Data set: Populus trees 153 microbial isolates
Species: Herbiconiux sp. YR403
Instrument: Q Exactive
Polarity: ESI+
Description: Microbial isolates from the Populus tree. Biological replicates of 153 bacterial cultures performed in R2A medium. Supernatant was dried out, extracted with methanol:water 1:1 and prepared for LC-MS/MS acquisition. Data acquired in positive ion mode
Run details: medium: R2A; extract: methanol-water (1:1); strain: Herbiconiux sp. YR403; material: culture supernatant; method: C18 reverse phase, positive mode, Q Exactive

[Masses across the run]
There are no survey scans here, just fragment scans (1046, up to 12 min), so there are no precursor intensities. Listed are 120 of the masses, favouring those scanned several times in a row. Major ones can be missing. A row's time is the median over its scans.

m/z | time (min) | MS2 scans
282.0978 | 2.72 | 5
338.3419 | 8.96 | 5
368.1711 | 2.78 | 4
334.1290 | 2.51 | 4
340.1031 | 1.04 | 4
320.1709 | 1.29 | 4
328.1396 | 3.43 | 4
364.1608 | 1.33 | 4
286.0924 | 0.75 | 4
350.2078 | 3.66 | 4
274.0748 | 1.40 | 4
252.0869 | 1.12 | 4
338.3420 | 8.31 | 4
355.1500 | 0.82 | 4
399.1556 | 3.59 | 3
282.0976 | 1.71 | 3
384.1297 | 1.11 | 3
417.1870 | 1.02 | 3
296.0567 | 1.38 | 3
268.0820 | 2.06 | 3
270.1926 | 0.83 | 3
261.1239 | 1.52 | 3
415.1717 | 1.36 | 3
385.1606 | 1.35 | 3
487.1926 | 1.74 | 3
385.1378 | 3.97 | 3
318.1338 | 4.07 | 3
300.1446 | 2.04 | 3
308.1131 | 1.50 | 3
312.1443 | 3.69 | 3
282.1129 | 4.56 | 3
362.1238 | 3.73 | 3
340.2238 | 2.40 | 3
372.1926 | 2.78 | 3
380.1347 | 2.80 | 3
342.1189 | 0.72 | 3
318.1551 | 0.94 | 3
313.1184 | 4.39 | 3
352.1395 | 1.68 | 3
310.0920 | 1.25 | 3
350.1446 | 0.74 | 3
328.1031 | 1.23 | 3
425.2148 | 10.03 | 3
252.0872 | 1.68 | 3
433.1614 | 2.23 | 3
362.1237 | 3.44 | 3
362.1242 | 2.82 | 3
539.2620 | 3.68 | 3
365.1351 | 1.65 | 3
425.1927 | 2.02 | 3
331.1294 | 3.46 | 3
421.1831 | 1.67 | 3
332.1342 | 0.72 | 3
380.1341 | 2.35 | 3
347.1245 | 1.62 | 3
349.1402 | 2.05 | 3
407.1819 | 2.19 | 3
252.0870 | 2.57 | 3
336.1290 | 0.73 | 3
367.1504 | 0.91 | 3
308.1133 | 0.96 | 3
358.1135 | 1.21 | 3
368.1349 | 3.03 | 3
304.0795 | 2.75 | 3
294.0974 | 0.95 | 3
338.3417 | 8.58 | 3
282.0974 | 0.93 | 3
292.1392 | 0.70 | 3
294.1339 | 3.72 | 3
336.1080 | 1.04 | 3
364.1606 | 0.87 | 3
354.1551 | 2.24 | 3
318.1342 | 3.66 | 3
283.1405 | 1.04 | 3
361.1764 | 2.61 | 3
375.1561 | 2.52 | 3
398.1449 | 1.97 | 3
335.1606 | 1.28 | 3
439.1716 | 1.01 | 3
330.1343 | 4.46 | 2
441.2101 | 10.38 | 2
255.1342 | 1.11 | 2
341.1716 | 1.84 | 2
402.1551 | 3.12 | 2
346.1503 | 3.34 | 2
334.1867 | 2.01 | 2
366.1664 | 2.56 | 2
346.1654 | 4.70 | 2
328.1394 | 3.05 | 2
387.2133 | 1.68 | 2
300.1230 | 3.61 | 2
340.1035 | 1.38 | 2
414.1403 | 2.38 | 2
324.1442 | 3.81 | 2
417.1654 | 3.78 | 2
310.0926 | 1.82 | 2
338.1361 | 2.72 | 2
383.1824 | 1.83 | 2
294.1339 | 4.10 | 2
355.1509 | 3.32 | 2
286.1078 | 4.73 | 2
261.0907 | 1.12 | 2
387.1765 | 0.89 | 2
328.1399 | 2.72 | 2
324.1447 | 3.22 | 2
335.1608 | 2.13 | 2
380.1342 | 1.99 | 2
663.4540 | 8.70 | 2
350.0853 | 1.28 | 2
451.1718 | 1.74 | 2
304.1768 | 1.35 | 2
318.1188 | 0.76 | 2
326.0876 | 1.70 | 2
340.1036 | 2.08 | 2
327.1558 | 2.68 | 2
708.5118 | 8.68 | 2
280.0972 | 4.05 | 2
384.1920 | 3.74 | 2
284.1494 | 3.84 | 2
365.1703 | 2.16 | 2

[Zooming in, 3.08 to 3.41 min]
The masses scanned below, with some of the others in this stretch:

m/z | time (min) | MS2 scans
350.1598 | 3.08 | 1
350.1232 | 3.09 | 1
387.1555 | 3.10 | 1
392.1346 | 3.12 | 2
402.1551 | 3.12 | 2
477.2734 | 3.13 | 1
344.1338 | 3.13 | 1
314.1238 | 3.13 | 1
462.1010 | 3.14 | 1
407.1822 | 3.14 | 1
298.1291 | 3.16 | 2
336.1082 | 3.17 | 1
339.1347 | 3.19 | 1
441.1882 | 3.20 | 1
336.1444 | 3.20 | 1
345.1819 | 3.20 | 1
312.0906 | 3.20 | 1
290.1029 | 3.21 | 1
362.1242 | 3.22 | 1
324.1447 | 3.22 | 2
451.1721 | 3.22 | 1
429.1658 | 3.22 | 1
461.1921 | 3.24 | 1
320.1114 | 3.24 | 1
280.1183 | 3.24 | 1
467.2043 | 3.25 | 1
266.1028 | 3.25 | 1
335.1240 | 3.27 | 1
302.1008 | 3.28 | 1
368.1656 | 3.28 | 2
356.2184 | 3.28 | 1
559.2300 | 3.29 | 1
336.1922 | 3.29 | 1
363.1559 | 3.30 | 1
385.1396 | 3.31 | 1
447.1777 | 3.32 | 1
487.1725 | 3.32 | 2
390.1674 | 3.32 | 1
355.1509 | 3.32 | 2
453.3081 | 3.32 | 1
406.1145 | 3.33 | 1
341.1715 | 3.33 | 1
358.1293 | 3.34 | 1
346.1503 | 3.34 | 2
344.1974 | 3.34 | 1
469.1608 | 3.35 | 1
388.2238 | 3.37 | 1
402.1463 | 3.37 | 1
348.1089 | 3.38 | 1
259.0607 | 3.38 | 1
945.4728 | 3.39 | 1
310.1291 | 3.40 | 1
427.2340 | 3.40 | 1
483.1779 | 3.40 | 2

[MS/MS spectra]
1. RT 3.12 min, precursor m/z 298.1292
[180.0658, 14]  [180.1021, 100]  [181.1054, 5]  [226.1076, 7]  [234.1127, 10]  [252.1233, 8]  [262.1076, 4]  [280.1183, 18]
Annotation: C14H20NO6+; most likely C14H19NO6 as [M+H]+. No structure assigned.
Assigned peaks: 280.1183 = C14H18NO5+; 252.1233 = C13H18NO4+; 234.1127 = C13H16NO3+; 226.1076 = C11H16NO4+; 180.1021 = C10H14NO2+; 180.0658 = C9H10NO3+

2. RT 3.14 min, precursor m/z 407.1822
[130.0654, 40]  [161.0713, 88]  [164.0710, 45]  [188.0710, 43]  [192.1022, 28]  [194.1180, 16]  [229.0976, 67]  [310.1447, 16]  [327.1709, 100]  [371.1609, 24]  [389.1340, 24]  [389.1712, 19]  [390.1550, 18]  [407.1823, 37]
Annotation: Losses from the precursor: NH3 to 390.1550, H2O to 389.1712, 2 H2O to 371.1609. Tentative formulas, best first: C20H27N2O7+, score 0.84. The first would be C20H26N2O7 as [M+H]+. Under C20H27N2O7+: fragment formulas: 390.1550 C20H24NO7+, 389.1712 C20H25N2O6+, 371.1609 C20H23N2O5+, 327.1709 C19H23N2O3+, 310.1447 C19H20NO3+, 229.0976 C13H13N2O2+, 194.1180 C11H16NO2+, 192.1022 C11H14NO2+, 188.0710 C11H10NO2+, 164.0710 C9H10NO2+, 161.0713 C9H9N2O+, 130.0654 C9H8N+.

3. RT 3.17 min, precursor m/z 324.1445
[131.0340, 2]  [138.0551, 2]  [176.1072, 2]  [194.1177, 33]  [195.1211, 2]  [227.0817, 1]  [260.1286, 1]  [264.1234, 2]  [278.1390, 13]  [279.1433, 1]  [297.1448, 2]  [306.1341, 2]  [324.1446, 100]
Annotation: Ion formula probably C16H22NO6+.
Assigned peaks: 324.1446 = C16H22NO6+ precursor; 306.1341 = C16H20NO5+; 278.1390 = C15H20NO4+; 264.1234 = C14H18NO4+; 260.1286 = C15H18NO3+; 194.1177 = C11H16NO2+; 176.1072 = C11H14NO+; 138.0551 = C7H8NO2+; 131.0340 = C5H7O4+

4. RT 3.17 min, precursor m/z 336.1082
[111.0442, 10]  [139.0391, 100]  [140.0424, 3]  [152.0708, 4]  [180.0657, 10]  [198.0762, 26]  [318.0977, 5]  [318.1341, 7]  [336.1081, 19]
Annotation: C16H18NO7+; most likely C16H17NO7 as [M+H]+. No structure assigned.
Assigned peaks: 336.1081 = C16H18NO7+ precursor; 318.0977 = C16H16NO6+; 198.0762 = C9H12NO4+; 180.0657 = C9H10NO3+; 139.0391 = C7H7O3+; 111.0442 = C6H7O2+

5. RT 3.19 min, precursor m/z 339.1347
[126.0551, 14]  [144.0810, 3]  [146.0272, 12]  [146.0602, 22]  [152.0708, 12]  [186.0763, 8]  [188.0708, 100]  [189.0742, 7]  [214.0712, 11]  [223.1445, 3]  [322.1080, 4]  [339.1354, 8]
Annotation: C19H19N2O4+; most likely C19H18N2O4 as [M+H]+. No structure assigned.
Assigned peaks: 339.1354 = C19H19N2O4+ precursor; 188.0708 = C11H10NO2+; 186.0763 = C8H12NO4+; 152.0708 = C8H10NO2+; 146.0602 = C9H8NO+

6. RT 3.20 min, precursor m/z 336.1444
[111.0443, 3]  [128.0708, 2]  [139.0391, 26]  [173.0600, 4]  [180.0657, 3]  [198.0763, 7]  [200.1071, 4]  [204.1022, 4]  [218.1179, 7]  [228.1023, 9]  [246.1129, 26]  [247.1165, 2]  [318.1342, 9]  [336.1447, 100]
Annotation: C17H22NO6+; most likely C17H21NO6 as [M+H]+. No structure assigned.
Assigned peaks: 336.1447 = C17H22NO6+ precursor; 318.1342 = C17H20NO5+; 246.1129 = C14H16NO3+; 228.1023 = C14H14NO2+; 218.1179 = C13H16NO2+; 204.1022 = C12H14NO2+; 200.1071 = C13H14NO+; 198.0763 = C9H12NO4+; 180.0657 = C9H10NO3+; 173.0600 = C11H9O2+; 139.0391 = C7H7O3+; 128.0708 = C6H10NO2+; 111.0443 = C6H7O2+

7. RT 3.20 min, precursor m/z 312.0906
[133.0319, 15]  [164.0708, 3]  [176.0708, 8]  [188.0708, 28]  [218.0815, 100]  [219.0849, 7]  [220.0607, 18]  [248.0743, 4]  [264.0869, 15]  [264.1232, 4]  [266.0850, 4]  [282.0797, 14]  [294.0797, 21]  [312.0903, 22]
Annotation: C14H18NO5S+; most likely C14H17NO5S as [M+H]+. No structure assigned. Class: Carboxylic acids and derivatives.
Assigned peaks: 312.0903 = C14H18NO5S+ precursor; 294.0797 = C14H16NO4S+; 282.0797 = C13H16NO4S+; 264.0869 = C13H14NO5+; 220.0607 = C11H10NO4+; 218.0815 = C12H12NO3+; 188.0708 = C11H10NO2+; 176.0708 = C10H10NO2+; 133.0319 = C5H9O2S+

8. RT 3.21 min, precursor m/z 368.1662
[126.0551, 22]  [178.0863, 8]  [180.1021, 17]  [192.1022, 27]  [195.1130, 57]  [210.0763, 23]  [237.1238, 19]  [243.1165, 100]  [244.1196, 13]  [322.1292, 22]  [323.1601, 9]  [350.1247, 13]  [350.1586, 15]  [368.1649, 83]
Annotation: Unknown.

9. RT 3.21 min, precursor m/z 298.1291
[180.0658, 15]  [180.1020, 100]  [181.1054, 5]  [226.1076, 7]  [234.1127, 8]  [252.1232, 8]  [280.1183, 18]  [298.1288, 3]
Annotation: Ion formula C14H20NO6+; adduct and structure open.
Assigned peaks: 298.1288 = C14H20NO6+ precursor; 280.1183 = C14H18NO5+; 252.1232 = C13H18NO4+; 234.1127 = C13H16NO3+; 226.1076 = C11H16NO4+; 180.1020 = C10H14NO2+; 180.0658 = C9H10NO3+

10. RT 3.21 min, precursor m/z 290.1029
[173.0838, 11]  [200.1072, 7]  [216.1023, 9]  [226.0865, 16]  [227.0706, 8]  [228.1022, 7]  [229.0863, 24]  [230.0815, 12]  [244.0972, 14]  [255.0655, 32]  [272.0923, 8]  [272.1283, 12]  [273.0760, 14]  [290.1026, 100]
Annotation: Ion formula C15H16NO5+; adduct and structure open.
Assigned peaks: 290.1026 = C15H16NO5+ precursor; 273.0760 = C15H13O5+; 272.0923 = C15H14NO4+; 255.0655 = C15H11O4+; 244.0972 = C14H14NO3+; 230.0815 = C13H12NO3+; 229.0863 = C14H13O3+; 228.1022 = C14H14NO2+; 227.0706 = C14H11O3+; 226.0865 = C14H12NO2+; 216.1023 = C13H14NO2+; 200.1072 = C13H14NO+; 173.0838 = C11H11NO+•

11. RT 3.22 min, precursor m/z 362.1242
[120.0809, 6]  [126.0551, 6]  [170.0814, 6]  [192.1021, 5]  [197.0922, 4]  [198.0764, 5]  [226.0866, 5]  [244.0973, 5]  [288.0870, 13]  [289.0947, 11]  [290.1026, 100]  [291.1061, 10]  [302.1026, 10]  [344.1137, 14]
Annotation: C18H20NO7+; most likely C18H19NO7 as [M+H]+. No structure assigned.
Assigned peaks: 344.1137 = C18H18NO6+; 302.1026 = C16H16NO5+; 290.1026 = C15H16NO5+; 289.0947 = C15H15NO5+•; 288.0870 = C15H14NO5+; 244.0973 = C14H14NO3+; 226.0866 = C14H12NO2+; 198.0764 = C9H12NO4+; 192.1021 = C11H14NO2+; 170.0814 = C8H12NO3+; 120.0809 = C8H10N+

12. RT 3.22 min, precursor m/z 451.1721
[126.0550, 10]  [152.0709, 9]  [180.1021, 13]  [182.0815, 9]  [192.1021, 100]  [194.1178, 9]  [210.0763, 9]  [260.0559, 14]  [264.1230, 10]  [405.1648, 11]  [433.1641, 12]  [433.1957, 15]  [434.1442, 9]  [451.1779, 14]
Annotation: Ion formula probably C21H27N2O9+.
Assigned peaks: 434.1442 = C21H24NO9+; 405.1648 = C20H25N2O7+; 264.1230 = C14H18NO4+; 260.0559 = C13H10NO5+; 210.0763 = C10H12NO4+; 194.1178 = C11H16NO2+; 192.1021 = C11H14NO2+; 182.0815 = C9H12NO3+; 180.1021 = C10H14NO2+; 152.0709 = C8H10NO2+

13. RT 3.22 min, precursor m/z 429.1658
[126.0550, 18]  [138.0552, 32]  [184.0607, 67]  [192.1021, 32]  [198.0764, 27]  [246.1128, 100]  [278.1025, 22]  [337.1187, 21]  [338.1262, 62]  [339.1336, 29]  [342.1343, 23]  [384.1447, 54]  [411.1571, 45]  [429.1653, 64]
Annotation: C22H25N2O7+; most likely C22H24N2O7 as [M+H]+. No structure assigned.
Possible structures for C22H24N2O7 [M+H]+ (probability): 0.10 COc1ccc2c(c1OC)N(C)C1C(O)C(=O)C34CCCN5C(=O)CC21C53OC(=O)C4; 0.90 none of these
Assigned peaks: 429.1653 = C22H25N2O7+ precursor; 411.1571 = C22H23N2O6+; 384.1447 = C21H22NO6+; 342.1343 = C19H20NO5+; 339.1336 = C19H19N2O4+; 338.1262 = C19H18N2O4+•; 337.1187 = C19H17N2O4+; 278.1025 = C14H16NO5+; 246.1128 = C14H16NO3+; 198.0764 = C9H12NO4+; 192.1021 = C11H14NO2+; 184.0607 = C8H10NO4+; 138.0552 = C7H8NO2+

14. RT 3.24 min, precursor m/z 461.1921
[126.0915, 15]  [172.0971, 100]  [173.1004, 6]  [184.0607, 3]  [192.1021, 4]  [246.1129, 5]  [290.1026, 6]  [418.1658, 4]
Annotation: Ion formula probably C23H29N2O8+. This ion alone may not settle the call.
Assigned peaks: 290.1026 = C15H16NO5+; 246.1129 = C14H16NO3+; 172.0971 = C8H14NO3+; 126.0915 = C7H12NO+

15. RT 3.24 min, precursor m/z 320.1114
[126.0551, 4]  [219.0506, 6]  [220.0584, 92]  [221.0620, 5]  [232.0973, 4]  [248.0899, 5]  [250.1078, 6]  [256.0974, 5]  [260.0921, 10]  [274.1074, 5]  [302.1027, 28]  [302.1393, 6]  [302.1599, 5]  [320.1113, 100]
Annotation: Comes out with scan 1, and together they fit one molecule, C14H19NO6, as [M+H]+ there and [M+Na]+ here. The ion is then C14H19NNaO6+.
Assigned peaks: 320.1113 = C14H19NNaO6+ precursor; 260.0921 = C14H14NO4+; 250.1078 = C13H16NO4+; 248.0899 = C11H15NNaO4+; 232.0973 = C13H14NO3+; 220.0584 = C9H11NNaO4+

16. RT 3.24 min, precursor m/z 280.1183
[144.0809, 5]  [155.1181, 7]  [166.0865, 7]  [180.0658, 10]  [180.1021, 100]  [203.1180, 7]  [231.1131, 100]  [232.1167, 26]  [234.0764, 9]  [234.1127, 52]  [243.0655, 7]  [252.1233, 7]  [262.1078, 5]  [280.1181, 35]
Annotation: Appears at about the same time as scan 1, and together they fit one molecule, C14H19NO6, as [M+H]+ there and [M+H-H2O]+ here. So this ion is probably C14H18NO5+.
Assigned peaks: 280.1181 = C14H18NO5+ precursor; 262.1078 = C14H16NO4+; 252.1233 = C13H18NO4+; 234.1127 = C13H16NO3+; 234.0764 = C12H12NO4+; 180.1021 = C10H14NO2+; 180.0658 = C9H10NO3+; 166.0865 = C9H12NO2+; 144.0809 = C10H10N+

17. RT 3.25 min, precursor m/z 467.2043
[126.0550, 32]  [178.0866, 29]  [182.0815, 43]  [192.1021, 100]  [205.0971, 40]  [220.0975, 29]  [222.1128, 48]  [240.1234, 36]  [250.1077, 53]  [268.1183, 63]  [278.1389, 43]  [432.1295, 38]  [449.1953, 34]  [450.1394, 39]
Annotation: Losses from the precursor: H2O to 449.1953.

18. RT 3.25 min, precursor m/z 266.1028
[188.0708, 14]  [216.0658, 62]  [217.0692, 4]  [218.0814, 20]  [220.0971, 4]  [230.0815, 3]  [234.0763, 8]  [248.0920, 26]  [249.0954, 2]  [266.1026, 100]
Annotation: C13H16NO5+; most likely C13H15NO5 as [M+H]+. No structure assigned.
Possible structures for C13H15NO5 [M+H]+ (probability): 0.26 COC1=C(C)C(=O)C2=C(C1=O)C(CO)N(C=O)CC2; 0.07 COC1=C(C)C(=O)c2c(c(CO)c(CO)n2C)C1=O; 0.67 none of these
Assigned peaks: 266.1026 = C13H16NO5+ precursor; 248.0920 = C13H14NO4+; 234.0763 = C12H12NO4+; 230.0815 = C13H12NO3+; 220.0971 = C12H14NO3+; 218.0814 = C12H12NO3+; 216.0658 = C12H10NO3+; 188.0708 = C11H10NO2+

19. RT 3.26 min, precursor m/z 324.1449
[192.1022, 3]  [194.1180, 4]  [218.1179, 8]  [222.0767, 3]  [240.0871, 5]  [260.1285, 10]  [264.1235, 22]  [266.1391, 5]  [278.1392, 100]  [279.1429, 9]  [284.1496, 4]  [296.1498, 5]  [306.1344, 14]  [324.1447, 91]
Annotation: C16H22NO6+; most likely C16H21NO6 as [M+H]+. No structure assigned. Class: Carboxylic acids and derivatives.
Assigned peaks: 324.1447 = C16H22NO6+ precursor; 306.1344 = C16H20NO5+; 296.1498 = C15H22NO5+; 278.1392 = C15H20NO4+; 266.1391 = C14H20NO4+; 264.1235 = C14H18NO4+; 260.1285 = C15H18NO3+; 240.0871 = C11H14NO5+; 218.1179 = C13H16NO2+

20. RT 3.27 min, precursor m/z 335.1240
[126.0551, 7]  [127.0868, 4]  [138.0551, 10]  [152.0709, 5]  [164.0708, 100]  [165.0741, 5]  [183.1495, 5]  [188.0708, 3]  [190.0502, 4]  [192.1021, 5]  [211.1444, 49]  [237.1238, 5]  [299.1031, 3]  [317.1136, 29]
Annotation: Ion formula probably C16H19N2O6+.
Assigned peaks: 317.1136 = C16H17N2O5+; 237.1238 = C12H17N2O3+; 192.1021 = C11H14NO2+; 164.0708 = C9H10NO2+; 152.0709 = C8H10NO2+; 138.0551 = C7H8NO2+; 127.0868 = C6H11N2O+

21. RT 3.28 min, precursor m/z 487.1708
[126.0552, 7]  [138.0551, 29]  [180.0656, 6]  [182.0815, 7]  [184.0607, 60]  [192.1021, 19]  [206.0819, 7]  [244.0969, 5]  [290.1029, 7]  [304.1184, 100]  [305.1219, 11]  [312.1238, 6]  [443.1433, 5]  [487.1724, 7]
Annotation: Ion formula probably C24H27N2O9+.
Assigned peaks: 487.1724 = C24H27N2O9+ precursor; 312.1238 = C18H18NO4+; 304.1184 = C16H18NO5+; 290.1029 = C15H16NO5+; 244.0969 = C14H14NO3+; 206.0819 = C11H12NO3+; 192.1021 = C11H14NO2+; 184.0607 = C8H10NO4+; 182.0815 = C9H12NO3+; 180.0656 = C9H10NO3+; 138.0551 = C7H8NO2+

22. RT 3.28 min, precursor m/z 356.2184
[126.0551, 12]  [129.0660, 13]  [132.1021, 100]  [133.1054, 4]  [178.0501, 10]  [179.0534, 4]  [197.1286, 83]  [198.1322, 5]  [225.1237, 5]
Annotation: C17H30N3O5+; most likely C17H29N3O5 as [M+H]+. No structure assigned.
Assigned peaks: 225.1237 = C11H17N2O3+; 197.1286 = C10H17N2O2+; 178.0501 = C9H8NO3+; 132.1021 = C6H14NO2+; 129.0660 = C5H9N2O2+

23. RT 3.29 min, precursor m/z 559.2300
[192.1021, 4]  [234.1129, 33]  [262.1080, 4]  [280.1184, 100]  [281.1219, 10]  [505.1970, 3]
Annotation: Ion formula probably C28H35N2O10+. This ion alone may not settle the call.
Assigned peaks: 280.1184 = C14H18NO5+; 262.1080 = C14H16NO4+; 234.1129 = C13H16NO3+; 192.1021 = C11H14NO2+

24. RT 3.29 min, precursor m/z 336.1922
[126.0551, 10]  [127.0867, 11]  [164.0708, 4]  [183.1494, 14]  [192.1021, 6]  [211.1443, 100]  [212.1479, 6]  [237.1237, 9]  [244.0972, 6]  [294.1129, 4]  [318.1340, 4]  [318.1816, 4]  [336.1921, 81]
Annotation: C17H26N3O4+; most likely C17H25N3O4 as [M+H]+. No structure assigned.
Assigned peaks: 336.1921 = C17H26N3O4+ precursor; 318.1816 = C17H24N3O3+; 244.0972 = C14H14NO3+; 237.1237 = C12H17N2O3+; 211.1443 = C11H19N2O2+; 192.1021 = C11H14NO2+; 183.1494 = C10H19N2O+; 127.0867 = C6H11N2O+

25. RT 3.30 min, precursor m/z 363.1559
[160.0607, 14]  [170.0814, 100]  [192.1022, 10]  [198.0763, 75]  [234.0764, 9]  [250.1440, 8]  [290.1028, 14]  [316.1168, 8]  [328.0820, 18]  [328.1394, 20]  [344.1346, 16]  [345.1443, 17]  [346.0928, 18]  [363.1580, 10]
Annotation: Ion formula probably C18H23N2O6+.
Assigned peaks: 363.1580 = C18H23N2O6+ precursor; 345.1443 = C18H21N2O5+; 290.1028 = C15H16NO5+; 250.1440 = C14H20NO3+; 234.0764 = C12H12NO4+; 198.0763 = C9H12NO4+; 192.1022 = C11H14NO2+; 170.0814 = C8H12NO3+; 160.0607 = C6H10NO4+

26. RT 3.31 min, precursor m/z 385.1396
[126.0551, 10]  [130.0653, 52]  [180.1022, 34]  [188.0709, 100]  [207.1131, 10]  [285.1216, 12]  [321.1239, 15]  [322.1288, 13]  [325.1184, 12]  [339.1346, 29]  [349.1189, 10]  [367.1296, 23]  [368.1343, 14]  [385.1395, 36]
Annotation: [M+H]+ of C20H20N2O6; probably O=C(O)C(Cc1ccc(O)c(O)c1)NC(Cc1c[nH]c2ccccc12)C(=O)O or a near isomer.
Possible structures for C20H20N2O6 [M+H]+ (probability): 0.50 O=C(O)C(Cc1ccc(O)c(O)c1)NC(Cc1c[nH]c2ccccc12)C(=O)O; 0.03 O=C(O)C1=CC(=CCC(Cc2c[nH]c3ccccc23)C(=O)O)CC(C(=O)O)N1 (in silico); 0.47 none of these
Assigned peaks: 385.1395 = C20H21N2O6+ precursor; 367.1296 = C20H19N2O5+; 349.1189 = C20H17N2O4+; 339.1346 = C19H19N2O4+; 325.1184 = C18H17N2O4+; 321.1239 = C19H17N2O3+; 207.1131 = C11H15N2O2+; 188.0709 = C11H10NO2+; 180.1022 = C10H14NO2+; 130.0653 = C9H8N+

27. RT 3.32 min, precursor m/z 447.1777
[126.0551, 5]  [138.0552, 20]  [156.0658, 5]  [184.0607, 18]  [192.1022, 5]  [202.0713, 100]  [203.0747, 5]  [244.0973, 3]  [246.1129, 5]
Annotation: Low-mass fragments fit 138.0552 C7H8NO2+. Tentative formulas, best first: C22H27N2O8+, score 0.41.

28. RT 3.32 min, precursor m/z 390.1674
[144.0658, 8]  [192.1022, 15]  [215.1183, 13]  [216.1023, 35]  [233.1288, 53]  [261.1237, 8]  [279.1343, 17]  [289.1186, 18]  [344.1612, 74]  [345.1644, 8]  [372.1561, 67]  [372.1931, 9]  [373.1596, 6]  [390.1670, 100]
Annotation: Losses from the precursor: H2O to 372.1561, CH2O2 to 344.1612, C5H7NO3 to 261.1237. Tentative formulas, best first: C19H24N3O6+, score 0.52. The first would be C19H23N3O6 as [M+H]+. Under C19H24N3O6+: fragments: 372.1561 C19H22N3O5+, 344.1612 C18H22N3O4+, 289.1186 C15H17N2O4+, 279.1343 C14H19N2O4+, 261.1237 C14H17N2O3+, 233.1288 C13H17N2O2+, 216.1023 C13H14NO2+, 215.1183 C13H15N2O+, 192.1022 C11H14NO2+, 144.0658 C6H10NO3+.

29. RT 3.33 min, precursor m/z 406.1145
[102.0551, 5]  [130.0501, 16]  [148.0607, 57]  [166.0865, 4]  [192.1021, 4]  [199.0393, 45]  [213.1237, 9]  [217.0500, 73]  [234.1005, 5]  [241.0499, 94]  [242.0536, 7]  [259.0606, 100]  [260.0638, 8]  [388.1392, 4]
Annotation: Low-mass fragments fit 148.0607 C5H10NO4+, 130.0501 C5H8NO3+, 102.0551 C4H8NO2+. Tentative formulas, best first: C13H26KN3O7P+, score 0.08.

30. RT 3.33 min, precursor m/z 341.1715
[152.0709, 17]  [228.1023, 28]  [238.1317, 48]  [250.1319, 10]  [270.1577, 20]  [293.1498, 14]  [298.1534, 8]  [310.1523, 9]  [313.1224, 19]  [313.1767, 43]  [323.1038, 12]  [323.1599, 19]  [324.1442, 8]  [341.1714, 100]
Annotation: Losses from the precursor: NH3 to 324.1442, H2O to 323.1599, CO to 313.1767. Tentative formulas, best first: C16H25N2O6+, score 0.88. The first would be C16H24N2O6 as [M+H]+. Under C16H25N2O6+: fragment formulas: 324.1442 C16H22NO6+, 323.1599 C16H23N2O5+, 313.1767 C15H25N2O5+, 293.1498 C15H21N2O4+, 228.1023 C14H14NO2+, 152.0709 C8H10NO2+.

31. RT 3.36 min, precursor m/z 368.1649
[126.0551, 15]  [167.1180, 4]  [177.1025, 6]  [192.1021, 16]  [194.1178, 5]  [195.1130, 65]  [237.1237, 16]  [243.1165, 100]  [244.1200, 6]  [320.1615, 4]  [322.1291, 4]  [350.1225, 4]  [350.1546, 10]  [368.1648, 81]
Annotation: Losses from the precursor: H2O to 350.1546. Tentative formulas, best first: C17H26N3O4S+, score 0.15.

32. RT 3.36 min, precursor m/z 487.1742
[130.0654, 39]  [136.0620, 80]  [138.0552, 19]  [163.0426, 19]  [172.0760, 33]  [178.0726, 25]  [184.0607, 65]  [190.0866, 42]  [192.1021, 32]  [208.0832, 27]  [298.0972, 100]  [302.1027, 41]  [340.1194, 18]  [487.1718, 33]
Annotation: Low-mass fragments fit 138.0552 C7H8NO2+, 136.0620 C5H6N5+, 130.0654 C9H8N+.

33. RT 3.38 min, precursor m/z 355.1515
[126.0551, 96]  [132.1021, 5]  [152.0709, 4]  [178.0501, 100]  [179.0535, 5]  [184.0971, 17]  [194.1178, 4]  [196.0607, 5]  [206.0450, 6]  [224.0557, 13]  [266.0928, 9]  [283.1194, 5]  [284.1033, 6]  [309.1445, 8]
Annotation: C16H23N2O7+; most likely C16H22N2O7 as [M+H]+. No structure assigned. This scan alone may not settle the call.
Assigned peaks: 309.1445 = C15H21N2O5+; 224.0557 = C10H10NO5+; 206.0450 = C10H8NO4+; 196.0607 = C9H10NO4+; 184.0971 = C9H14NO3+; 178.0501 = C9H8NO3+; 132.1021 = C6H14NO2+

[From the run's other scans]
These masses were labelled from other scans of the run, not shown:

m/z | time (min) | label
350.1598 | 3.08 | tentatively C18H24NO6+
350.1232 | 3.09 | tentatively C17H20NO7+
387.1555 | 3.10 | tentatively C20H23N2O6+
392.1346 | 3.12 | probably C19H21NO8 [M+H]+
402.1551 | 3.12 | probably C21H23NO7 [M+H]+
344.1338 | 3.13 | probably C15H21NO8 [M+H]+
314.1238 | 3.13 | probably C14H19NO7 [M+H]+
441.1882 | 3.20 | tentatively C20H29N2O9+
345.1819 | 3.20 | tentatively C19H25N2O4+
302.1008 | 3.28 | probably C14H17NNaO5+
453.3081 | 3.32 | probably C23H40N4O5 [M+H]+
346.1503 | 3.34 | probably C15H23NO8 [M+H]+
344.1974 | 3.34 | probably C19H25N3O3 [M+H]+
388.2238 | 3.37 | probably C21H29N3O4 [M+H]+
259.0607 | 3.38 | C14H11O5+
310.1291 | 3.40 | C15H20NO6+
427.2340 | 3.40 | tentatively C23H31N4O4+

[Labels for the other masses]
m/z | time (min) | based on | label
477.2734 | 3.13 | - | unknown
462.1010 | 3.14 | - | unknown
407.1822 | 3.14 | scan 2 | unknown
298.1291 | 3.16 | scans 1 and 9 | probably C14H19NO6 [M+H]+
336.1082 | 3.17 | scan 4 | probably C16H17NO7 [M+H]+
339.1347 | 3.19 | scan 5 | probably C19H18N2O4 [M+H]+
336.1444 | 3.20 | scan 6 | probably C17H21NO6 [M+H]+
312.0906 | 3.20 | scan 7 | probably C14H17NO5S [M+H]+
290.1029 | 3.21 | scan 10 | C15H16NO5+
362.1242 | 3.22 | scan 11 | probably C18H19NO7 [M+H]+
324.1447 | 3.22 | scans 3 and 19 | probably C16H21NO6 [M+H]+
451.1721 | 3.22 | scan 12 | tentatively C21H27N2O9+
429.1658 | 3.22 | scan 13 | probably C22H24N2O7 [M+H]+
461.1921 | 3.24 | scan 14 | tentatively C23H29N2O8+
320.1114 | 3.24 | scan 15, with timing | probably [M+Na]+ of the molecule that gives 298.1291 (C14H19NO6)
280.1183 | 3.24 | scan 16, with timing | probably [M+H-H2O]+ of the molecule that gives 298.1291 (C14H19NO6)
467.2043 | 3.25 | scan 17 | unknown
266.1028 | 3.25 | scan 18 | probably C13H15NO5 [M+H]+
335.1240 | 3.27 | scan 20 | tentatively C16H19N2O6+
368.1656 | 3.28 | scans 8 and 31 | unknown
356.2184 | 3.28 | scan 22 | probably C17H29N3O5 [M+H]+
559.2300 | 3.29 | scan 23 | tentatively C28H35N2O10+
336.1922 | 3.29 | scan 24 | probably C17H25N3O4 [M+H]+
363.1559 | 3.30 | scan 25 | tentatively C18H23N2O6+
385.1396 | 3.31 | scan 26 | likely O=C(O)C(Cc1ccc(O)c(O)c1)NC(Cc1c[nH]c2ccccc12)C(=O)O or an isomer, C20H20N2O6 [M+H]+
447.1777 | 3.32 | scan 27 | unknown
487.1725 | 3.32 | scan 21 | tentatively C24H27N2O9+
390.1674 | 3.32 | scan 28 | unknown
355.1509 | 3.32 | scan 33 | probably C16H22N2O7 [M+H]+
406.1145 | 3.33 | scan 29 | unknown
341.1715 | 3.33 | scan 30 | unknown
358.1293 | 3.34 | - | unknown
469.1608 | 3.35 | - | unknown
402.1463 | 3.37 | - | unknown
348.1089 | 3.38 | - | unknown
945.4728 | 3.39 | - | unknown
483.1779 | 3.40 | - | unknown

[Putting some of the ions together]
- At 3.16 min, 3 masses probably come from one molecule, C14H19NO6: 298.1291 [M+H]+, 320.1114 [M+Na]+ and 280.1183 [M+H-H2O]+.